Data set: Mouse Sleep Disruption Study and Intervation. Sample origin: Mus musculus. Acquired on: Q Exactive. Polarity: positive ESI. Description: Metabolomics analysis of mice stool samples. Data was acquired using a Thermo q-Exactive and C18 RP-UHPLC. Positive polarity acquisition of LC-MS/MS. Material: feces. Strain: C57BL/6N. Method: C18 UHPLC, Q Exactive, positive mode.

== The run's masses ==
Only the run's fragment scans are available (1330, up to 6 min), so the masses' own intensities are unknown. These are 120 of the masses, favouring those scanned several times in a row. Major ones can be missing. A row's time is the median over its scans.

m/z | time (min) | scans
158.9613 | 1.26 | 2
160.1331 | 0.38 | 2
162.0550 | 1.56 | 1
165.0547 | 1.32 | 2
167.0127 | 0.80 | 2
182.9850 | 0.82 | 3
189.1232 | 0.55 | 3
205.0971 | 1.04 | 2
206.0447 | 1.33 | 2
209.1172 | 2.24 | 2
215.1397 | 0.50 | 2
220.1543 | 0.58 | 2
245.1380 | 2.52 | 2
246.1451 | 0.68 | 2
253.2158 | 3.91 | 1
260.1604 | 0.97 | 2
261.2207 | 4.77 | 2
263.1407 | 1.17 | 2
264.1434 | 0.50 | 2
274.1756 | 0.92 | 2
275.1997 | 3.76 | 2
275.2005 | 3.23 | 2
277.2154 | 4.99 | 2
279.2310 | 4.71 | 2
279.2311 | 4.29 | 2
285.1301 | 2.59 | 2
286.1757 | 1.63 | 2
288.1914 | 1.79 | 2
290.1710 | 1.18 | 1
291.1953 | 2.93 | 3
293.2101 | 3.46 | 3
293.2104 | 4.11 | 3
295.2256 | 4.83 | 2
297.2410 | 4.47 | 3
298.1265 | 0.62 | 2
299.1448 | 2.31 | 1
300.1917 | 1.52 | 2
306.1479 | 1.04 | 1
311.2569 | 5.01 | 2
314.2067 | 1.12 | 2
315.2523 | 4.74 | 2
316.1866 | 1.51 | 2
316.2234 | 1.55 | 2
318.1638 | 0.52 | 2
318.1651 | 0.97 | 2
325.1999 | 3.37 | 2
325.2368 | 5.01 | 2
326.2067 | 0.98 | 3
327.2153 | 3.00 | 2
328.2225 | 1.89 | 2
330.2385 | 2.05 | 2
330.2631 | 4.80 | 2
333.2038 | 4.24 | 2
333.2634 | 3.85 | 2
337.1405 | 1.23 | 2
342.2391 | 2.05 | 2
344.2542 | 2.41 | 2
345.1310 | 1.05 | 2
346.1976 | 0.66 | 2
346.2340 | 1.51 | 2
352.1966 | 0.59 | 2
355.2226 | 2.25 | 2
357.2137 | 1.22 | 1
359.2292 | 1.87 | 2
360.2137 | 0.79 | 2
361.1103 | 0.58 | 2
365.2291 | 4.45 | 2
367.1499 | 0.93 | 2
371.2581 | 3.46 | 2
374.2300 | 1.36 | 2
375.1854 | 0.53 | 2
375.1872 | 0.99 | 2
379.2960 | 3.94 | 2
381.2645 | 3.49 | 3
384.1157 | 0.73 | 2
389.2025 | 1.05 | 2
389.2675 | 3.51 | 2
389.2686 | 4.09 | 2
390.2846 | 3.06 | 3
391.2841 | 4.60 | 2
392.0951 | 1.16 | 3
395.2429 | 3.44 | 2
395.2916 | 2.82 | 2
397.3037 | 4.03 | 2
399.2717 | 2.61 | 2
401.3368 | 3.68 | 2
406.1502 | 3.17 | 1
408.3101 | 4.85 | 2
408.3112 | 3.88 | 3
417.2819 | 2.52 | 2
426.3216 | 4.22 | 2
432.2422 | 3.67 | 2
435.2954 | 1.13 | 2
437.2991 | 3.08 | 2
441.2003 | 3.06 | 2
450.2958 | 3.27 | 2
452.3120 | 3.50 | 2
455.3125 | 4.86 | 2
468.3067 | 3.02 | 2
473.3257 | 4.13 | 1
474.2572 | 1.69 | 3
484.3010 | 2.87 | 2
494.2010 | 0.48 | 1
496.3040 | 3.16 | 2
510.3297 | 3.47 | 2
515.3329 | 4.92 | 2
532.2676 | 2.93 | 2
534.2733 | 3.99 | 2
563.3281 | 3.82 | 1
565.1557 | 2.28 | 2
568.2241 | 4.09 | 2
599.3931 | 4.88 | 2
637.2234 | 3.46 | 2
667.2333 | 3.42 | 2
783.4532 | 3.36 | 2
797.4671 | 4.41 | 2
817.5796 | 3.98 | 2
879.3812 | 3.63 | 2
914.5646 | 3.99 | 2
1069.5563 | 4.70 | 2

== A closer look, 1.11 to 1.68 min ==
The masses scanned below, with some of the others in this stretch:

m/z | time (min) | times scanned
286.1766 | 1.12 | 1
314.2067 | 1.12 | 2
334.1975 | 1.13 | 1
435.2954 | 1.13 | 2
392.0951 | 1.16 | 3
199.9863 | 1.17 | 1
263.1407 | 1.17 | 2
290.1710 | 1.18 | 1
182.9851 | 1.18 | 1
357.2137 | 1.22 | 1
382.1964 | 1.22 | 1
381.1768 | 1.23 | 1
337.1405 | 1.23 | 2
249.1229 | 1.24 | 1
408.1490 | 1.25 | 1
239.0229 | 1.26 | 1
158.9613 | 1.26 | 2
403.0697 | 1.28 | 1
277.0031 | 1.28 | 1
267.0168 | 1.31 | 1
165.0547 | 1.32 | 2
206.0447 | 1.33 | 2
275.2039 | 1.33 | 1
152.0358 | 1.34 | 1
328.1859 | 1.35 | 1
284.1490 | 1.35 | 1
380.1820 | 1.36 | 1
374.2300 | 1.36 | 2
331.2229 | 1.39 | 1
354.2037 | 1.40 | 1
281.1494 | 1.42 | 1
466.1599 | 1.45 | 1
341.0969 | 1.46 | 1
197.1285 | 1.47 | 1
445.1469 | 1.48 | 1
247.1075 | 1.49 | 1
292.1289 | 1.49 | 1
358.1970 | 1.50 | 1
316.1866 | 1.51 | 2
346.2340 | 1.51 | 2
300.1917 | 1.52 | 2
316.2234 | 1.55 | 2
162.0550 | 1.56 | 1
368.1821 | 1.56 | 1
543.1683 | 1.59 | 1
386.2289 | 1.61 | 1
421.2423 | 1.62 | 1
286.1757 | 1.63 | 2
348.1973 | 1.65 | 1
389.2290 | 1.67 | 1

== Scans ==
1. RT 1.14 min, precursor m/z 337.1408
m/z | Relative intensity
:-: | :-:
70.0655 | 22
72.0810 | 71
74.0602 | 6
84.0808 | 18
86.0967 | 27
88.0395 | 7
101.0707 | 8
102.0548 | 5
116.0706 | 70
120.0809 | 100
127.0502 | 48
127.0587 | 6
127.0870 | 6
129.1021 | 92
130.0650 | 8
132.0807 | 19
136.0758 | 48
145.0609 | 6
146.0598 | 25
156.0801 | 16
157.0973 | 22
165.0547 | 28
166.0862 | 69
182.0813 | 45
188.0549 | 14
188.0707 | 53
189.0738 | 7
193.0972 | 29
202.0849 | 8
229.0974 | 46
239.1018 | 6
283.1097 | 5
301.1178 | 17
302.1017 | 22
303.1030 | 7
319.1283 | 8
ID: Ion C16H21N2O6+, likely [M+H]+ of C16H20N2O6; structure open. Estimated probability 0.93. Class: Carboxylic acids and derivatives.
Peak formulas, by exact mass:
  319.1283 = C16H19N2O5+ (H2O lost)
  302.1017 = C16H16NO5+ (H2O + NH3 lost)
  301.1178 = C16H17N2O4+ (2 H2O lost)
  239.1018 = C11H15N2O4+ (C5H6O2 lost)
  229.0974 = C13H13N2O2+
  202.0849 = C12H12NO2+
  193.0972 = C10H13N2O2+
  188.0707 = C11H10NO2+
  188.0549 = C7H10NO5+
  182.0813 = C9H12NO3+
  166.0862 = C9H12NO2+
  165.0547 = C9H9O3+
  157.0973 = C7H13N2O2+
  156.0801 = C11H10N+
  146.0598 = C9H8NO+
  145.0609 = C5H9N2O3+
  136.0758 = C8H10NO+
  132.0807 = C9H10N+
  130.0650 = C9H8N+
  129.1021 = C6H13N2O+
  127.0870 = C6H11N2O+
  127.0502 = C5H7N2O2+
  120.0809 = C8H10N+
  116.0706 = C5H10NO2+
  102.0548 = C4H8NO2+
  101.0707 = C4H9N2O+
  88.0395 = C3H6NO2+
  86.0967 = C5H12N+
  84.0808 = C5H10N+
  74.0602 = C3H8NO+
  72.0810 = C4H10N+
  70.0655 = C4H8N+

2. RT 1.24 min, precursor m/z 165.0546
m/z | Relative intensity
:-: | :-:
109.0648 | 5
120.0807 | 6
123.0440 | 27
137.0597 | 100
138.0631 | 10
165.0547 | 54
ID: Composition C9H9O3+; not identified further. Estimated probability 1.00.
Peak formulas, by exact mass:
  165.0547 = C9H9O3+ (precursor)
  137.0597 = C8H9O2+ (CO lost)
  123.0440 = C7H7O2+ (C2H2O lost)
  109.0648 = C7H9O+ (C2O2 lost)

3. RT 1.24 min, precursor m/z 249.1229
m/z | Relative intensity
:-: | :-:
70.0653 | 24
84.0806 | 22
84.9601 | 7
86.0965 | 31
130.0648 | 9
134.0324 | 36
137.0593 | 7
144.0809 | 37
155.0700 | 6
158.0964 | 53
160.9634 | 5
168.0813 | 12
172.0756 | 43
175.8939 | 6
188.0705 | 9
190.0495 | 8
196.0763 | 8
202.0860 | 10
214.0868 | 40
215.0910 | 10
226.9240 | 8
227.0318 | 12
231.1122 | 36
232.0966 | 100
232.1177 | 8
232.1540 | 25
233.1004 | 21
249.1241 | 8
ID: Composition C13H17N2O3+; not identified further. Estimated probability 0.94.
Possible structures for C13H16N2O3 [M+H]+ (probability):
  2-amino-3-[2-(2-hydroxyethyl)-1H-indol-3-yl]propanoic acid, NC(Cc1c(CCO)[nH]c2ccccc12)C(=O)O: 0.20
  not listed: 0.80
Peak formulas, by exact mass:
  249.1241 = C13H17N2O3+ (precursor)
  232.0966 = C13H14NO3+ (NH3 lost)
  231.1122 = C13H15N2O2+ (H2O lost)
  214.0868 = C13H12NO2+ (H2O + NH3 lost)
  202.0860 = C12H12NO2+ (CH5NO lost)
  196.0763 = C13H10NO+ (2 H2O + NH3 lost)
  190.0495 = C10H8NO3+ (C3H9N lost)
  188.0705 = C11H10NO2+ (C2H7NO lost)
  172.0756 = C11H10NO+ (C2H7NO2 lost)
  168.0813 = C12H10N+
  158.0964 = C11H12N+ (C2H5NO3 lost)
  155.0700 = C8H11O3+ (C5H6N2 lost)
  144.0809 = C10H10N+
  137.0593 = C8H9O2+
  130.0648 = C9H8N+
  86.0965 = C5H12N+
  84.0806 = C5H10N+
  70.0653 = C4H8N+

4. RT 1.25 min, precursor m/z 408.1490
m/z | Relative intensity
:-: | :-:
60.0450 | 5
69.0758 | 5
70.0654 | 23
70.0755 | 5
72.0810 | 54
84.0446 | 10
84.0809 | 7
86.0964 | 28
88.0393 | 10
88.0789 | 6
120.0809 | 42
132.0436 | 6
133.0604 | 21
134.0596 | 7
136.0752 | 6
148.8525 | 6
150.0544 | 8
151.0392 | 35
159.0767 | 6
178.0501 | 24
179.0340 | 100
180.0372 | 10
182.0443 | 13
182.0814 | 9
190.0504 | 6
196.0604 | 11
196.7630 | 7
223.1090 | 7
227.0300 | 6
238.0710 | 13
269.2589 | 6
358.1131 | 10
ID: Ion C16H26NO11+, likely [M+H]+ of C16H25NO11; structure open. Estimated probability 0.91. Class: Organooxygen compounds.
Possible structures for C16H25NO11 [M+H]+ (probability):
  COC1(C(=O)O)CC(O)C(NC(C)=O)C(C(OC(C)=O)C(O)COC(C)=O)O1 (in silico): 0.06
  COC1(C(=O)O)CC(OC(C)=O)C(NC(C)=O)C(C(O)C(O)COC(C)=O)O1: 0.03
  COC(COC(C)=O)C(OC(C)=O)C1OC(O)(C(=O)O)CC(O)C1NC(C)=O (in silico): 0.03
  not listed: 0.88
Peak formulas, by exact mass:
  358.1131 = C15H20NO9+
  196.0604 = C9H10NO4+
  190.0504 = C10H8NO3+
  182.0814 = C9H12NO3+
  182.0443 = C8H8NO4+
  179.0340 = C9H7O4+
  178.0501 = C9H8NO3+
  151.0392 = C8H7O3+
  150.0544 = C8H8NO2+
  136.0752 = C8H10NO+
  134.0596 = C8H8NO+
  132.0436 = C8H6NO+
  120.0809 = C8H10N+
  88.0393 = C3H6NO2+
  86.0964 = C5H12N+
  84.0809 = C5H10N+
  84.0446 = C4H6NO+
  72.0810 = C4H10N+
  70.0654 = C4H8N+
  60.0450 = C2H6NO+

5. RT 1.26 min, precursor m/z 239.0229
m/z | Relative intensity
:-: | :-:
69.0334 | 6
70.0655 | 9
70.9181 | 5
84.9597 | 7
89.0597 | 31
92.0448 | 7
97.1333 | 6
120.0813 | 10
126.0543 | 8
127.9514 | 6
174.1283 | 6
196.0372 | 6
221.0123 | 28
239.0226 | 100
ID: Precursor loses H2O to 221.0123. By mass alone: 89.0597 C4H9O2+. Commonly read as 89.0597 (polyethylene glycol unit), though other structures fit.

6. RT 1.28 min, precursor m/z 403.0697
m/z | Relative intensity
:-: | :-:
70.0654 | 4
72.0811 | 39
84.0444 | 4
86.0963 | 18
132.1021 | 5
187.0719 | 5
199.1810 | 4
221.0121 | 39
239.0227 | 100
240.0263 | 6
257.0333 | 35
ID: Ranked ion formulas (unconfirmed): C17H15N4O6S+, score 0.26. By mass alone: 86.0963 C5H12N+, 72.0811 C4H10N+. Commonly read as 86.0963 (leucine or isoleucine immonium), though other structures fit.

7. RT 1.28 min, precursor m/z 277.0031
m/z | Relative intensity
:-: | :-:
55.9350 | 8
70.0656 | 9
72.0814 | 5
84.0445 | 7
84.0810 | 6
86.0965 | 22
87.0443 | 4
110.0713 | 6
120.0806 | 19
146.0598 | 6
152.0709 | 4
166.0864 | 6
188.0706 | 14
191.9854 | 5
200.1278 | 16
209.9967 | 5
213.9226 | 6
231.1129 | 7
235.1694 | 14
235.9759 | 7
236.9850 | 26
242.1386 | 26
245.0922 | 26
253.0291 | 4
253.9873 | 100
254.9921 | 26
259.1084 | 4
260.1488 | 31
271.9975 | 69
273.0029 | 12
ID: By mass alone: 70.0656 C4H8N+.

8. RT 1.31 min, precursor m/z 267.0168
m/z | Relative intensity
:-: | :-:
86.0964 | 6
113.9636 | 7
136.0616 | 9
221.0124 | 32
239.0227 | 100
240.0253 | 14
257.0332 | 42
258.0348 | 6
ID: Precursor loses CO to 239.0227, CH2O2 to 221.0124.

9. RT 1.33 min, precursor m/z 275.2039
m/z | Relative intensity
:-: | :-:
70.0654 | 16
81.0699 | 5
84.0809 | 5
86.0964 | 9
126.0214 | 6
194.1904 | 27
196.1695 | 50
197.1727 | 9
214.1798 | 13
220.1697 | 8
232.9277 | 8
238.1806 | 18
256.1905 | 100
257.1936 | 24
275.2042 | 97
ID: By mass alone: 70.0654 C4H8N+. Commonly read as 70.0654 (proline immonium), though other structures fit.

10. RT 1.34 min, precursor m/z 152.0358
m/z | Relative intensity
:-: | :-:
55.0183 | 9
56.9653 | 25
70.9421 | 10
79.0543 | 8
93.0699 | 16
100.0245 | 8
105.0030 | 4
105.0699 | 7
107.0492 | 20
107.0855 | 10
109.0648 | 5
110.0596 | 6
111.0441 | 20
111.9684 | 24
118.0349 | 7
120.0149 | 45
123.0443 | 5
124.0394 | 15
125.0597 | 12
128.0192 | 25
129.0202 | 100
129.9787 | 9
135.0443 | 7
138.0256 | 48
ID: By mass alone: 55.0183 C3H3O+.

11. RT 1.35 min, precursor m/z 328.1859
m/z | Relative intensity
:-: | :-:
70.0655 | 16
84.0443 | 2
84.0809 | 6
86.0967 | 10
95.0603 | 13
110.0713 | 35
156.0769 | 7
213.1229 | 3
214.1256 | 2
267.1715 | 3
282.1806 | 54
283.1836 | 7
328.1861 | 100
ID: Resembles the [M+H]+ spectrum of a known compound (CCCCCCCCC(=O)NC(Cc1c[nH]cn1)C(=O)O, m/z 296.1969); the precursor differs by +O2. Ion C15H26N3O5+, neutral C15H25N3O5. The link is tentative.
Peak formulas, by exact mass:
  328.1861 = C15H26N3O5+ (precursor)
  282.1806 = C14H24N3O3+ (CH2O2 lost)
  267.1715 = C14H23N2O3+ (CH3NO2 lost)
  156.0769 = C6H10N3O2+
  110.0713 = C5H8N3+
  95.0603 = C5H7N2+
  86.0967 = C5H12N+
  84.0809 = C5H10N+
  84.0443 = C4H6NO+
  70.0655 = C4H8N+

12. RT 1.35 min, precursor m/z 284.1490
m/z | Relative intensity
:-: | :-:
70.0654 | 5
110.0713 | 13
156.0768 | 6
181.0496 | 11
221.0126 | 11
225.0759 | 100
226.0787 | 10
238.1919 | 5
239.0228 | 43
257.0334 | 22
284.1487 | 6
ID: Ion C14H22NO5+, likely [M]+ of C14H22NO5; structure open. Estimated probability 0.93.
Possible structures for C14H22NO5 [M]+ (probability):
  COc1cc(C(=O)OCC[N+](C)(C)C)cc(OC)c1O (in silico): 0.21
  not listed: 0.79
Peak formulas, by exact mass:
  284.1487 = C14H22NO5+ (precursor)
  225.0759 = C11H13O5+ (C3H9N lost)
  181.0496 = C9H9O4+
  70.0654 = C4H8N+

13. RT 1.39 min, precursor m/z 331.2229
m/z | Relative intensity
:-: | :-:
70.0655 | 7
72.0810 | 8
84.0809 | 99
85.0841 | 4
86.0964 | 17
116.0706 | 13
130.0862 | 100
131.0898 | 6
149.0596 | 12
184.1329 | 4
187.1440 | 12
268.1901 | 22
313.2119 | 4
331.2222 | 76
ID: Level 3: related to the [M+H]+ ion of Lys-C8:0, CCCCCCCC(=O)NC(CCCCN)C(=O)O, with +C2H2O2 (+58.0055 Da). That gives C16H30N2O5 ([M+H]+). Treat the relationship as a lead only.
Peak formulas, by exact mass:
  331.2222 = C16H31N2O5+ (precursor)
  313.2119 = C16H29N2O4+ (H2O lost)
  268.1901 = C15H26NO3+ (CH5NO2 lost)
  184.1329 = C10H18NO2+
  130.0862 = C6H12NO2+
  116.0706 = C5H10NO2+
  86.0964 = C5H12N+
  84.0809 = C5H10N+
  72.0810 = C4H10N+
  70.0655 = C4H8N+

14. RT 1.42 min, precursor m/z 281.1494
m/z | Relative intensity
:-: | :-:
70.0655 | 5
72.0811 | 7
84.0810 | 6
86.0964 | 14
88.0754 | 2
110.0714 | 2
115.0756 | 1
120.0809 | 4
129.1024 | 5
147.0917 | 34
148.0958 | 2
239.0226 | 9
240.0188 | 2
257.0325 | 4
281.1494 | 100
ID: Composition C14H21N2O4+; not identified further. Estimated probability 0.95.
Peak formulas, by exact mass:
  281.1494 = C14H21N2O4+ (precursor)
  147.0917 = C9H11N2+
  129.1024 = C6H13N2O+
  120.0809 = C8H10N+
  115.0756 = C6H11O2+
  88.0754 = C4H10NO+
  86.0964 = C5H12N+
  84.0810 = C5H10N+
  72.0811 = C4H10N+
  70.0655 = C4H8N+

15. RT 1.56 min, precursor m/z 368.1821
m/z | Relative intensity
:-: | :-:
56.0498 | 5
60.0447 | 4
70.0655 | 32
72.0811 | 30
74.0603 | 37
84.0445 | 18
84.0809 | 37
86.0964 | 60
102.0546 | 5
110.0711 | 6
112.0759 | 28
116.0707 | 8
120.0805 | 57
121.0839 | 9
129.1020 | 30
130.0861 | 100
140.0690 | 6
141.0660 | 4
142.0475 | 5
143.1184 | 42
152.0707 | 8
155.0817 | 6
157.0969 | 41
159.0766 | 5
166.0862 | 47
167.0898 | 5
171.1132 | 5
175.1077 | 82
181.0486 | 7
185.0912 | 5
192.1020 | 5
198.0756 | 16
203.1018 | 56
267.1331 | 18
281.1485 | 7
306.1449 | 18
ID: [M+H]+ of C17H25N3O6; a weak lead is Thr-Thr-Phe, CC(O)C(N)C(=O)NC(C(=O)NC(Cc1ccccc1)C(=O)O)C(C)O or something close to it. Estimated probability 0.67. Class: Polypeptides.
Peak formulas, by exact mass:
  306.1449 = C15H20N3O4+ (C2H6O2 lost)
  281.1485 = C14H21N2O4+ (C3H5NO2 lost)
  267.1331 = C13H19N2O4+
  203.1018 = C8H15N2O4+
  198.0756 = C9H12NO4+
  192.1020 = C11H14NO2+
  185.0912 = C8H13N2O3+
  181.0486 = C9H9O4+
  175.1077 = C7H15N2O3+
  171.1132 = C8H15N2O2+
  166.0862 = C9H12NO2+
  159.0766 = C6H11N2O3+
  157.0969 = C7H13N2O2+
  155.0817 = C7H11N2O2+
  152.0707 = C8H10NO2+
  143.1184 = C7H15N2O+
  141.0660 = C6H9N2O2+
  130.0861 = C6H12NO2+
  129.1020 = C6H13N2O+
  120.0805 = C8H10N+
  116.0707 = C5H10NO2+
  112.0759 = C6H10NO+
  110.0711 = C5H8N3+
  102.0546 = C4H8NO2+
  86.0964 = C5H12N+
  84.0809 = C5H10N+
  84.0445 = C4H6NO+
  74.0603 = C3H8NO+
  72.0811 = C4H10N+
  70.0655 = C4H8N+
  60.0447 = C2H6NO+
  56.0498 = C3H6N+

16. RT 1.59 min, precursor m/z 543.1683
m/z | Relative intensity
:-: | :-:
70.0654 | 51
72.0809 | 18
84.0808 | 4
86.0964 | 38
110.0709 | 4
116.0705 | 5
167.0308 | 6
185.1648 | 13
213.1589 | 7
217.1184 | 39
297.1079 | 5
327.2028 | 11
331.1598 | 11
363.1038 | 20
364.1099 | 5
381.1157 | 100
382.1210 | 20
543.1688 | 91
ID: Precursor loses C6H10O5 to 381.1157, C6H12O6 to 363.1038. By mass alone: 116.0705 C5H10NO2+, 86.0964 C5H12N+, 72.0809 C4H10N+, 70.0654 C4H8N+. Commonly read as 86.0964 (leucine or isoleucine immonium), 70.0654 (proline immonium), though other structures fit.

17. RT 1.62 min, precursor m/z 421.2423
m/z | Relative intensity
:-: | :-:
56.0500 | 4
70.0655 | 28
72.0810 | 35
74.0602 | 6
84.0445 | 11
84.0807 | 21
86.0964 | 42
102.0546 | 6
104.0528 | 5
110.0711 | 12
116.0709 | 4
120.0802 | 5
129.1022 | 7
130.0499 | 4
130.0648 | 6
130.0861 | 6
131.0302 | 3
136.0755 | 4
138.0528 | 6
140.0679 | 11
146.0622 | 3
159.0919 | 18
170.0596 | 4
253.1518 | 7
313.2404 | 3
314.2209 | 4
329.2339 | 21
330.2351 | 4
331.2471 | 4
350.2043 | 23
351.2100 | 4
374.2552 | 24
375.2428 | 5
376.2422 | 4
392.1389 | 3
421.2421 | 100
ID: Ion C19H34N4NaO5+, likely [M+Na]+ of C19H34N4O5; structure open. Estimated probability 0.87. Class: Polypeptides. Another ion of the same compound would help confirm this.
Peak formulas, by exact mass:
  421.2421 = C19H34N4NaO5+ (precursor)
  350.2043 = C16H29N3NaO4+ (C3H5NO lost)
  314.2209 = C17H29N3NaO+
  170.0596 = C11H8NO+
  159.0919 = C10H11N2+
  140.0679 = C5H11NNaO2+
  138.0528 = C5H9NNaO2+
  136.0755 = C8H10NO+
  130.0861 = C6H12NO2+
  130.0648 = C9H8N+
  130.0499 = C5H8NO3+
  129.1022 = C6H13N2O+
  120.0802 = C8H10N+
  116.0709 = C5H10NO2+
  110.0711 = C5H8N3+
  102.0546 = C4H8NO2+
  86.0964 = C5H12N+
  84.0807 = C5H10N+
  84.0445 = C4H6NO+
  74.0602 = C3H8NO+
  72.0810 = C4H10N+
  70.0655 = C4H8N+
  56.0500 = C3H6N+

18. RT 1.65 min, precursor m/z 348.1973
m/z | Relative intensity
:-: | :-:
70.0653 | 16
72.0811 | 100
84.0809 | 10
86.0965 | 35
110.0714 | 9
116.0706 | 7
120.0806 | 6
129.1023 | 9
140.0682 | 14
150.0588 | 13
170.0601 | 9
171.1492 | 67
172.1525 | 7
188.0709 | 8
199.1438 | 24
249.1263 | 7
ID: [M+H]+ of C15H29N3O4S; a weak lead is Val-Val-Met, CSCCC(NC(=O)C(NC(=O)C(N)C(C)C)C(C)C)C(=O)O or something close to it. Estimated probability 0.54.
Peak formulas, by exact mass:
  249.1263 = C10H21N2O3S+ (C5H9NO lost)
  199.1438 = C10H19N2O2+
  188.0709 = C11H10NO2+
  171.1492 = C9H19N2O+
  150.0588 = C5H12NO2S+
  129.1023 = C6H13N2O+
  120.0806 = C8H10N+
  116.0706 = C5H10NO2+
  110.0714 = C5H8N3+
  86.0965 = C5H12N+
  84.0809 = C5H10N+
  72.0811 = C4H10N+
  70.0653 = C4H8N+

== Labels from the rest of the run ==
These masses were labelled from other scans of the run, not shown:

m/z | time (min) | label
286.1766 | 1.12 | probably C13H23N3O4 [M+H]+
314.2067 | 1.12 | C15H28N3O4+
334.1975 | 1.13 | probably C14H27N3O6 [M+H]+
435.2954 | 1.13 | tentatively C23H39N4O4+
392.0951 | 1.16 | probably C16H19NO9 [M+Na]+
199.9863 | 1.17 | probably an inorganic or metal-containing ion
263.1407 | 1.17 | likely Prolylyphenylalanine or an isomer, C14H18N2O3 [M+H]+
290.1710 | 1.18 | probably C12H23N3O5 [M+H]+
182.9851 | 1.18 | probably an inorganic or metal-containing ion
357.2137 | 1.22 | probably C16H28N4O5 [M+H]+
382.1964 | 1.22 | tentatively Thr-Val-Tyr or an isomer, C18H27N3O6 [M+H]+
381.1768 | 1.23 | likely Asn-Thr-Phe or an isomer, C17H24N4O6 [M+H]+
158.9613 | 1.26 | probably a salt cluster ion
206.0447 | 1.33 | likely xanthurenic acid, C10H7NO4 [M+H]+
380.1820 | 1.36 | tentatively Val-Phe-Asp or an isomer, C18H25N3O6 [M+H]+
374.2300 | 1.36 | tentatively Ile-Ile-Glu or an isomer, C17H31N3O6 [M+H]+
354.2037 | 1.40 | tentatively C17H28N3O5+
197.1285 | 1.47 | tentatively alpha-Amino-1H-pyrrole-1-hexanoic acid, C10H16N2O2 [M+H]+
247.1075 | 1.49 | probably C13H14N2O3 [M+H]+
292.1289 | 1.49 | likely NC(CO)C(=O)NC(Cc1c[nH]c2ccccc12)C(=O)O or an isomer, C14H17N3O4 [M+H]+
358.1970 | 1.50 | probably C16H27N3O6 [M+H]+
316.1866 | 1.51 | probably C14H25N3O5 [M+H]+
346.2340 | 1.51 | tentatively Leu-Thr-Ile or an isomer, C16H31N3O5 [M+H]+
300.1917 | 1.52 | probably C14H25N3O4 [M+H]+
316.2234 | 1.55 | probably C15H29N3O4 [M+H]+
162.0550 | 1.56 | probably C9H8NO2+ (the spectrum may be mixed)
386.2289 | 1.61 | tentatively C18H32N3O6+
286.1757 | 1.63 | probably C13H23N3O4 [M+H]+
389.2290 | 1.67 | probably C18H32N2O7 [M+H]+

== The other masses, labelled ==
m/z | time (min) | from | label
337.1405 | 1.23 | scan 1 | probably C16H20N2O6 [M+H]+
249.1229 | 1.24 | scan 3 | C13H17N2O3+
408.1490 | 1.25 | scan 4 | probably C16H25NO11 [M+H]+
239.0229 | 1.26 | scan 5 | not assigned
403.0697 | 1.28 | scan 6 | not assigned
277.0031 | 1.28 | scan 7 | not assigned
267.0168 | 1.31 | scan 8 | not assigned
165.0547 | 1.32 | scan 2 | C9H9O3+
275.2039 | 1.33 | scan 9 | not assigned
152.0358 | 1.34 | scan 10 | not assigned
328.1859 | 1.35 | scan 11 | probably C15H25N3O5 [M+H]+
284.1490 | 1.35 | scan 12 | probably C14H22NO5 [M]+
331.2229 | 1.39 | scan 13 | probably C16H30N2O5 [M+H]+
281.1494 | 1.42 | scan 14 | C14H21N2O4+
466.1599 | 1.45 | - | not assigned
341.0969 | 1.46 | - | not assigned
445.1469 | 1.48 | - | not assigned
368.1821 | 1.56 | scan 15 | tentatively Thr-Thr-Phe or an isomer, C17H25N3O6 [M+H]+
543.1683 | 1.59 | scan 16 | not assigned
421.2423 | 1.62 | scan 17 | probably C19H34N4O5 [M+Na]+
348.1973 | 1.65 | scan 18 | tentatively Val-Val-Met or an isomer, C15H29N3O4S [M+H]+